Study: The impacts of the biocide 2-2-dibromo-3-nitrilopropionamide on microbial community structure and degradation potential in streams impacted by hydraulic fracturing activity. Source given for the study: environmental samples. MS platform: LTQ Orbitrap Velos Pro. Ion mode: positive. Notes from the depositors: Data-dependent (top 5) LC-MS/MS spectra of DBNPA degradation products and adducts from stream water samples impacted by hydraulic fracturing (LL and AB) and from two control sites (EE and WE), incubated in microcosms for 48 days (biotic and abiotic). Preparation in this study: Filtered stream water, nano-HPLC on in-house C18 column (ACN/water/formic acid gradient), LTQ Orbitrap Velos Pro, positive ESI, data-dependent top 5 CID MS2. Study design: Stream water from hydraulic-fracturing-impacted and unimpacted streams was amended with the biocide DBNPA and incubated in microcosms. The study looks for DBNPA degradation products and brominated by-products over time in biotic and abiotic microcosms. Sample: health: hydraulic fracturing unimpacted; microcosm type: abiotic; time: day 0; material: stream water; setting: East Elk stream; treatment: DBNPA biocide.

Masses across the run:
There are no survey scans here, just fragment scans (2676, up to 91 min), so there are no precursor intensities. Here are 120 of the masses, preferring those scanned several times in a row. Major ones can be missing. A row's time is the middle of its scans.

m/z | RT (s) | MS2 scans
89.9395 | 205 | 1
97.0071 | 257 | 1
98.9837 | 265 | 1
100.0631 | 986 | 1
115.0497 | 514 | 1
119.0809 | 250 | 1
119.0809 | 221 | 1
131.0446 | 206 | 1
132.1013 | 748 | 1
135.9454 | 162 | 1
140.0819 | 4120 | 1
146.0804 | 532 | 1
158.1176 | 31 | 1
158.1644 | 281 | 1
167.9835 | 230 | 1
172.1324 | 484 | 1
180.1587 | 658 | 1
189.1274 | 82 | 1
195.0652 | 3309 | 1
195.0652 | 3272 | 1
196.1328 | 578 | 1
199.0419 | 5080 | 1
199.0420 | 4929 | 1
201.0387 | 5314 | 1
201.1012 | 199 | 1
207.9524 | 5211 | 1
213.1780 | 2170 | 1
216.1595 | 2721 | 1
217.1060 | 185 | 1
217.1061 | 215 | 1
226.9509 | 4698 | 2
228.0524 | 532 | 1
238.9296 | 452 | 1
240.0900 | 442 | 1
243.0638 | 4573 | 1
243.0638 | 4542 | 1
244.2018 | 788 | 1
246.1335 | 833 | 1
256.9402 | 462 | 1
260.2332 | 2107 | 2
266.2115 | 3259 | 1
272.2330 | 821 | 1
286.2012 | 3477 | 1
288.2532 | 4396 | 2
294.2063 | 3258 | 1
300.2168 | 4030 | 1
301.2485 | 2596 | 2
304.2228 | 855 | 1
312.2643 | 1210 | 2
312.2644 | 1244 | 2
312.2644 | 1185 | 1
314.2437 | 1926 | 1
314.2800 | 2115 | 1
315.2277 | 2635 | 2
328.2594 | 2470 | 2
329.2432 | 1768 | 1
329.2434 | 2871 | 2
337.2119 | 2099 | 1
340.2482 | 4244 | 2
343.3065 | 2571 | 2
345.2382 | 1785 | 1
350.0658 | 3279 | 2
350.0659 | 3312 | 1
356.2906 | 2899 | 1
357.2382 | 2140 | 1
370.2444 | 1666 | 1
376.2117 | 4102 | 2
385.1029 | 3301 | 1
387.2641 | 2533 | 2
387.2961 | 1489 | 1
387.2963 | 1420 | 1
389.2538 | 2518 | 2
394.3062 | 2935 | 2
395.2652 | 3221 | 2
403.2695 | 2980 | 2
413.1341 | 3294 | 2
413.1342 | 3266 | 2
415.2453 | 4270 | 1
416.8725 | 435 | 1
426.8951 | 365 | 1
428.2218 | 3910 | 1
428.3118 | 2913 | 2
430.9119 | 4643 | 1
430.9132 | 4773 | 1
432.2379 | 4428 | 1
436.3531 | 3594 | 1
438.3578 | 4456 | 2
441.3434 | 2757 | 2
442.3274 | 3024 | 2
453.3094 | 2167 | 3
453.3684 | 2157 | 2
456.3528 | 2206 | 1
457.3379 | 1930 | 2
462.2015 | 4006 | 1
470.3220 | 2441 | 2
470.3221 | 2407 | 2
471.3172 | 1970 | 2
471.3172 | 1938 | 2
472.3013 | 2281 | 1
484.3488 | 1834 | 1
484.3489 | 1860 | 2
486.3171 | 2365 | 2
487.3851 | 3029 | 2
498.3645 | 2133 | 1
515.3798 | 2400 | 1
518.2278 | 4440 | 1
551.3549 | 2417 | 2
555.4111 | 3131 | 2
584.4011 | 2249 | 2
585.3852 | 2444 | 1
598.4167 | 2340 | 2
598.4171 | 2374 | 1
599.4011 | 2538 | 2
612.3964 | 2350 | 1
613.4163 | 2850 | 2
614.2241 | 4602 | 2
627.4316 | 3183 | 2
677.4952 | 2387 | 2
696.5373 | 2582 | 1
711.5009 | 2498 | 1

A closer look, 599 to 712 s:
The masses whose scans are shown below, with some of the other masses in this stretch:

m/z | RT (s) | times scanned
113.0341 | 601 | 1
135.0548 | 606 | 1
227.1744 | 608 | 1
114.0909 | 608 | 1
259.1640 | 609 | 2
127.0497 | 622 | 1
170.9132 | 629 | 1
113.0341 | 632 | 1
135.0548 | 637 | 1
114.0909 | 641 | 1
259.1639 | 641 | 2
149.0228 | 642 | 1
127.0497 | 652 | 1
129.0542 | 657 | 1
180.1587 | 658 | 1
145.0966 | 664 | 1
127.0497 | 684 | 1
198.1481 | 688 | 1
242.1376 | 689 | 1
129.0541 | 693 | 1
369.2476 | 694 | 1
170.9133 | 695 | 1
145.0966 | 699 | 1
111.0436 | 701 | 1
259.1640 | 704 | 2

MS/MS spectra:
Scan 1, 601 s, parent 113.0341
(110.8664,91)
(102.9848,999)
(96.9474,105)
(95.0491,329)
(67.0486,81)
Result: Best ion formula, uncertain: C4H5N2O2+. Some main peaks are unassigned, so the spectrum may be mixed.

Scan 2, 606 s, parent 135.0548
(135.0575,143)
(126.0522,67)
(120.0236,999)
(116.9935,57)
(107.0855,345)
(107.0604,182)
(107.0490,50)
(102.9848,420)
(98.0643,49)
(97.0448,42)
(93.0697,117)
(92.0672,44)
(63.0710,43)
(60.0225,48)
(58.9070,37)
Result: Ion C7H7N2O+, likely [M+H]+ of C7H6N2O; structure open. Some main peaks are unassigned, so the spectrum may be mixed.

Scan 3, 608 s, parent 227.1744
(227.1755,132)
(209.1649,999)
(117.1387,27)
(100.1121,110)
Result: Ion C12H23N2O2+, likely [M+H]+ of C12H22N2O2; structure open. Confidence 0.80.
Peaks:
100.1121: C6H14N+
209.1649: C12H21N2O+ (H2O lost)
227.1755: precursor
Chance of each structure for C12H22N2O2 [M+H]+:
1,8-diazacyclotetradecane-2,7-dione, O=C1CCCCC(=O)NCCCCCCN1, p=0.23
something else, p=0.77

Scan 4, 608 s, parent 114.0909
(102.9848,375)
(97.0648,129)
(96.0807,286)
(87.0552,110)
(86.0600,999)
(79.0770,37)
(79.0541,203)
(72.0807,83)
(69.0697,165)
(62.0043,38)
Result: Ion C6H12NO+, likely [M+H]+ of C6H11NO; structure open. Confidence 0.80.
Peaks:
69.0697: C5H9+ (CH3NO lost)
72.0807: C4H10N+ (C2H2O lost)
79.0541: C6H7+ (H2O + NH3 lost)
86.0600: C4H8NO+ (C2H4 lost)
96.0807: C6H10N+ (H2O lost)
97.0648: C6H9O+ (NH3 lost)
Chance of each structure:
Caprolactam, OC1=NCCCCC1 as [M+H]+, p=0.05
Aminocaproic acid, NCCCCCC(=O)O as [M+H-H2O]+, p=0.05
2-aminocyclohexen-1-ol, NC1=C(O)CCCC1 as [M+H]+, p=0.04
something else, p=0.86

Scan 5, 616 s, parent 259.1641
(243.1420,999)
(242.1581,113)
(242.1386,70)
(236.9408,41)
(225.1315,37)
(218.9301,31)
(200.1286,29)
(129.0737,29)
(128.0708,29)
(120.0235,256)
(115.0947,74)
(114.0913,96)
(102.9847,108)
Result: Best ion formula, uncertain: C12H23N2O4+. This scan alone may not settle the call. Some main peaks are unassigned, so the spectrum may be mixed.

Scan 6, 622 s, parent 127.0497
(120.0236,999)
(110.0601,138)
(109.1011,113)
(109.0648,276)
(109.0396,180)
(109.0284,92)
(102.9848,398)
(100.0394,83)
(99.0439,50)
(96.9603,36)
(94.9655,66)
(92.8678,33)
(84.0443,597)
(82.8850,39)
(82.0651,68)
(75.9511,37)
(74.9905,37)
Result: Ion C5H7N2O2+, likely [M+H]+ of C5H6N2O2; structure open. Some main peaks are unassigned, so the spectrum may be mixed.

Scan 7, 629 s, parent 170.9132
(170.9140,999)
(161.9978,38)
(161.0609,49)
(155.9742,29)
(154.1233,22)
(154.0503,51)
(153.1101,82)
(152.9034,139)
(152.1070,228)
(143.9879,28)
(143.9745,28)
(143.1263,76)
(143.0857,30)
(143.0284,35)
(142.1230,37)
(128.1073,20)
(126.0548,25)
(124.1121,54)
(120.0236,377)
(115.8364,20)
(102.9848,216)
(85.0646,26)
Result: Reads as inorganic or metal-containing ion. This scan alone may not settle the call. Confidence 0.78.

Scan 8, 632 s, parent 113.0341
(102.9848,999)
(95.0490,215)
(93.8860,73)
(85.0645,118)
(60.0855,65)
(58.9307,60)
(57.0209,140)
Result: Best ion formula, uncertain: C4H5N2O2+. Some main peaks are unassigned, so the spectrum may be mixed.

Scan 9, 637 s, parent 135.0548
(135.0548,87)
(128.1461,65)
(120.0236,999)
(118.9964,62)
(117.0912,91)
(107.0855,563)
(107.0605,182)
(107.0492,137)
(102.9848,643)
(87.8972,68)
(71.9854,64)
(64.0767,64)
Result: Ion C7H7N2O+, likely [M+H]+ of C7H6N2O; structure open. Some main peaks are unassigned, so the spectrum may be mixed.

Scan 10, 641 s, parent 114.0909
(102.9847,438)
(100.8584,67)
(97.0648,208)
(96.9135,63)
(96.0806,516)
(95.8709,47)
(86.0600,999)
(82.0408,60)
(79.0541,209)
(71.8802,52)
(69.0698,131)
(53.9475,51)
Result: Ion C6H12NO+, likely [M+H]+ of C6H11NO; structure open. Confidence 0.80.
Peaks:
69.0698: C5H9+ (CH3NO lost)
79.0541: C6H7+ (H2O + NH3 lost)
86.0600: C4H8NO+ (C2H4 lost)
96.0806: C6H10N+ (H2O lost)
97.0648: C6H9O+ (NH3 lost)
Chance of each structure:
Caprolactam, OC1=NCCCCC1 as [M+H]+, p=0.05
Aminocaproic acid, NCCCCCC(=O)O as [M+H-H2O]+, p=0.05
2-aminocyclohexen-1-ol, NC1=C(O)CCCC1 as [M+H]+, p=0.04
something else, p=0.86

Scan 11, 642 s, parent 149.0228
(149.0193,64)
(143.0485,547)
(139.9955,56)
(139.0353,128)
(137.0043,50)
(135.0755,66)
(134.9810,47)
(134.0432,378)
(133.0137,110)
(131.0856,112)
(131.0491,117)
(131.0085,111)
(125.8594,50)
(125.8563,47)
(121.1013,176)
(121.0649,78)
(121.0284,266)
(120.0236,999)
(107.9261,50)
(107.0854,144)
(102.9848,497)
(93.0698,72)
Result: Best ion formula, uncertain: C8H5O3+. This spectrum alone may not be enough to confirm it. Some main peaks are unassigned, so the spectrum may be mixed.

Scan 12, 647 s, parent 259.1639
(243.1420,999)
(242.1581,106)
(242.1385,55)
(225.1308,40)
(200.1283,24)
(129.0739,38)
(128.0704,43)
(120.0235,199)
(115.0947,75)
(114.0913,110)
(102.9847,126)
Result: Best ion formula, uncertain: C12H23N2O4+. This scan alone may not settle the call. Some main peaks are unassigned, so the spectrum may be mixed.

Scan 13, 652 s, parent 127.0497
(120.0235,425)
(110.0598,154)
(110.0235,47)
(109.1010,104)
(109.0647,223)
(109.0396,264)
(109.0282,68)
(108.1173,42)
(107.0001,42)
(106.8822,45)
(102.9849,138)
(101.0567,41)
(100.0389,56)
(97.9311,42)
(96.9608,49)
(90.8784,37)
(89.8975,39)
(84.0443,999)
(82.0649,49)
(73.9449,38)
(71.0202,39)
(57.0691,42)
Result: Ion C5H7N2O2+, likely [M+H]+ of C5H6N2O2; structure open. This scan alone may not settle the call. Confidence 0.81.
Peaks:
84.0443: C4H6NO+ (HNCO lost)
100.0389: C4H6NO2+ (HCN lost)
109.0396: C5H5N2O+ (H2O lost)
110.0235: C5H4NO2+ (NH3 lost)

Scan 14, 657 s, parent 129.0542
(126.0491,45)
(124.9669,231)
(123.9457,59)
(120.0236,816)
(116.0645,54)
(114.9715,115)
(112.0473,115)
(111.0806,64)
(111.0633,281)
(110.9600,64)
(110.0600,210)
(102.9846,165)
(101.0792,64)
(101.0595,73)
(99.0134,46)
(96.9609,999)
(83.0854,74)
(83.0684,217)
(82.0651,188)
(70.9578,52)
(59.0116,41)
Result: Best ion formula, uncertain: C6H9O3+. Another ion of the same compound would help confirm this. Some main peaks are unassigned, so the spectrum may be mixed.

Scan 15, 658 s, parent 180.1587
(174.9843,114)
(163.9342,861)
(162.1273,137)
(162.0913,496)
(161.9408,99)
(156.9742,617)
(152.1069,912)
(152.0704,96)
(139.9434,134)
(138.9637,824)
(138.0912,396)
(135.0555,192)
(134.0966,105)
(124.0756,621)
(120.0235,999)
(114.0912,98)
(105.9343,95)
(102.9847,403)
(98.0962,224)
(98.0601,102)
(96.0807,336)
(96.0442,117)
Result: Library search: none. Formula: undetermined.

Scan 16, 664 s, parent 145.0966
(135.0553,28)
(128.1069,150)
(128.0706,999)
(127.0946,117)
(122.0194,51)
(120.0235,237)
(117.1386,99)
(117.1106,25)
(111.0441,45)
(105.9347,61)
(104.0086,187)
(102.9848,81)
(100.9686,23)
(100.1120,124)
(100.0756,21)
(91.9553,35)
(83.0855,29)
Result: Best ion formula, uncertain: C6H13N2O2+. Another ion of the same compound would help confirm this. Confidence 0.82.
Peaks:
128.0706: C6H10NO2+ (NH3 lost)

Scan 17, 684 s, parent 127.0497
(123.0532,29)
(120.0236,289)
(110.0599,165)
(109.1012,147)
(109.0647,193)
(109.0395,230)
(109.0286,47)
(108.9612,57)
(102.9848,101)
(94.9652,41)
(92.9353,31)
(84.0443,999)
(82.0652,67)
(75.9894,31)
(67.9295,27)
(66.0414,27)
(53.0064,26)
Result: Ion C5H7N2O2+, likely [M+H]+ of C5H6N2O2; structure open. This scan alone may not settle the call. Confidence 0.84.
Peaks:
84.0443: C4H6NO+ (HNCO lost)
109.0395: C5H5N2O+ (H2O lost)
Chance of each structure for C5H6N2O2 [M+H]+:
Thymine, Cc1cnc(O)nc1O, p=0.24
6-methyl-1H-pyrimidine-2,4-dione, Cc1cc(=O)[nH]c(=O)[nH]1, p=0.07
something else, p=0.69

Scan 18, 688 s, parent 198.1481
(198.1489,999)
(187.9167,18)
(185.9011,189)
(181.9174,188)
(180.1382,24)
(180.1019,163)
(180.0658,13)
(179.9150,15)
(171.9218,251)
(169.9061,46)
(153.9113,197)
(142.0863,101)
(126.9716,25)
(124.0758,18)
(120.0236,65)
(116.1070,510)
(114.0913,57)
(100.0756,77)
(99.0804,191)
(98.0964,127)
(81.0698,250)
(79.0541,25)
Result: Ion C11H20NO2+, likely [M+H]+ of C11H19NO2; structure open. Confidence 0.89.
Peaks:
79.0541: C6H7+
81.0698: C6H9+
98.0964: C6H12N+
99.0804: C6H11O+ (C5H9NO lost)
100.0756: C5H10NO+ (C6H10O lost)
114.0913: C6H12NO+ (C5H8O lost)
116.1070: C6H14NO+ (C5H6O lost)
142.0863: C7H12NO2+ (C4H8 lost)
180.1382: C11H18NO+ (H2O lost)
198.1489: precursor
Chance of each structure for C11H19NO2 [M+H]+:
C=CCCC(=O)NCCCCCC=O (in silico), p=0.13
N-(3-hydroxy-2,2-dimethylcyclobutyl)-3-methylbut-2-enamide, CC(C)=CC(=O)NC1CC(O)C1(C)C, p=0.09
N-(4-hydroxycyclohexyl)-3-methylbut-2-enamide, CC(C)=CC(=O)NC1CCC(O)CC1, p=0.03
something else, p=0.75

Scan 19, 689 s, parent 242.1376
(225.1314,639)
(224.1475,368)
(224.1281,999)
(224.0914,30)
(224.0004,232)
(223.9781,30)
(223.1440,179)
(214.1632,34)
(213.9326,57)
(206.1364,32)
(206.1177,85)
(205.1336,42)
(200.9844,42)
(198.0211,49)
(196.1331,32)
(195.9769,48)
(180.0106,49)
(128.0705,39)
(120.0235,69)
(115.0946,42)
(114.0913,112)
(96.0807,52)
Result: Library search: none. Formula: undetermined. Mass differences fit H2O to 224.1281. Small ions: 96.0807 C6H10N+.

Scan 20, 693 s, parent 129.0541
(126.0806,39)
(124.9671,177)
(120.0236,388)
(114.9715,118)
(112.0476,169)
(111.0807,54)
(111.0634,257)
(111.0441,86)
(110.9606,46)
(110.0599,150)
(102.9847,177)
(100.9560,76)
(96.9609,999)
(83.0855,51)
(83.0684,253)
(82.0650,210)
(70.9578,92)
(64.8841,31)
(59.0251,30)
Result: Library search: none. Formula: undetermined.

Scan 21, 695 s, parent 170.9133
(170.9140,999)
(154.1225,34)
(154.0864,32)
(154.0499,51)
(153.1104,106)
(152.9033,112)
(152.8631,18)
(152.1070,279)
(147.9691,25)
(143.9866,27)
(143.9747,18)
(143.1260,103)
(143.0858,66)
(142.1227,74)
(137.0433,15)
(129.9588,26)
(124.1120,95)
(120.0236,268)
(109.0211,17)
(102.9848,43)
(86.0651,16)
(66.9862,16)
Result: Reads as inorganic or metal-containing ion. This scan alone may not settle the call. Confidence 0.78.

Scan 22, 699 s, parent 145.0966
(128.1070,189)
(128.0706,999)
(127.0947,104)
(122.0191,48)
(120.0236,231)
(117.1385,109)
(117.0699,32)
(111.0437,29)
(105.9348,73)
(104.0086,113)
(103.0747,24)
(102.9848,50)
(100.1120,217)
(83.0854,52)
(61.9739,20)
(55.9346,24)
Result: Tentatively Adipamide, NC(=O)CCCCC(N)=O (C6H12N2O2, [M+H]+). Confidence 0.58.
Peaks:
128.0706: C6H10NO2+ (NH3 lost)
Chance of each structure for C6H12N2O2 [M+H]+:
Adipamide, NC(=O)CCCCC(N)=O, p=0.58
something else, p=0.42

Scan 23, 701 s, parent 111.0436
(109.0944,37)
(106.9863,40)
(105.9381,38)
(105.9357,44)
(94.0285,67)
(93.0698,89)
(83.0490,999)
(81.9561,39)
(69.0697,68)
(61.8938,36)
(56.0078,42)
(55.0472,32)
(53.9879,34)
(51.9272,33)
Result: Best ion formula, uncertain: C6H7O2+. May be an in-source fragment. Confidence 0.53.
Peaks:
83.0490: C5H7O+ (CO lost)

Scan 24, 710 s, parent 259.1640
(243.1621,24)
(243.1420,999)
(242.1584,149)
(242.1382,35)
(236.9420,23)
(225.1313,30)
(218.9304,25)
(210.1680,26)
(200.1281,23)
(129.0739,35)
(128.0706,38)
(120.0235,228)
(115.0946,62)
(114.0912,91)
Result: Best ion formula, uncertain: C12H23N2O4+. Another ion of the same compound would help confirm this. Some main peaks are unassigned, so the spectrum may be mixed.

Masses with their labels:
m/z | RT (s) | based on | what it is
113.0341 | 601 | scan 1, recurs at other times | tentatively C4H5N2O2+ (the spectrum may be mixed) (perhaps background, or a peak's tail)
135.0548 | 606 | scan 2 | probably C7H6N2O [M+H]+ (the spectrum may be mixed)
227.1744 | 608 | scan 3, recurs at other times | probably C12H22N2O2 [M+H]+ (perhaps background, or a peak's tail)
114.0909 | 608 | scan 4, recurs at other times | probably C6H11NO [M+H]+ (perhaps background, or a peak's tail)
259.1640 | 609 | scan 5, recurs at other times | tentatively C12H23N2O4+ (the spectrum may be mixed) (perhaps background, or a peak's tail)
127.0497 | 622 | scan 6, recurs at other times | probably C5H6N2O2 [M+H]+ (the spectrum may be mixed) (perhaps background, or a peak's tail)
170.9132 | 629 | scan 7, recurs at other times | probably an inorganic or metal-containing ion (perhaps background, or a peak's tail)
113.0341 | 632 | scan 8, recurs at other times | tentatively C4H5N2O2+ (the spectrum may be mixed) (perhaps background, or a peak's tail)
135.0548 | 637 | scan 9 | probably C7H6N2O [M+H]+ (the spectrum may be mixed)
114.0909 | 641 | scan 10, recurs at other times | probably C6H11NO [M+H]+ (perhaps background, or a peak's tail)
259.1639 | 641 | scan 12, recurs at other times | tentatively C12H23N2O4+ (the spectrum may be mixed) (perhaps background, or a peak's tail)
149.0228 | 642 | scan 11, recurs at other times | tentatively C8H5O3+ (the spectrum may be mixed) (perhaps background, or a peak's tail)
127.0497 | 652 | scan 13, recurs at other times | probably C5H6N2O2 [M+H]+ (perhaps background, or a peak's tail)
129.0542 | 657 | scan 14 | tentatively C6H9O3+ (the spectrum may be mixed)
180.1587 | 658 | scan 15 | unlabelled
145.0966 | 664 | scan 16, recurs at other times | tentatively C6H13N2O2+ (perhaps background, or a peak's tail)
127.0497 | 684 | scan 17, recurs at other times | probably C5H6N2O2 [M+H]+ (perhaps background, or a peak's tail)
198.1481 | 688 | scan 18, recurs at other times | probably C11H19NO2 [M+H]+ (perhaps background, or a peak's tail)
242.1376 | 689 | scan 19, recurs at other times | unlabelled (perhaps background, or a peak's tail)
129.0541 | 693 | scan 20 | unlabelled
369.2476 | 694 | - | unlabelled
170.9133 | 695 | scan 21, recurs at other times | probably an inorganic or metal-containing ion (perhaps background, or a peak's tail)
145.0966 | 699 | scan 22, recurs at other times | tentatively Adipamide, C6H12N2O2 [M+H]+ (perhaps background, or a peak's tail)
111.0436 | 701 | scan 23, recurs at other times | tentatively C6H7O2+ (perhaps background, or a peak's tail)
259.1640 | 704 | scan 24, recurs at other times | tentatively C12H23N2O4+ (the spectrum may be mixed) (perhaps background, or a peak's tail)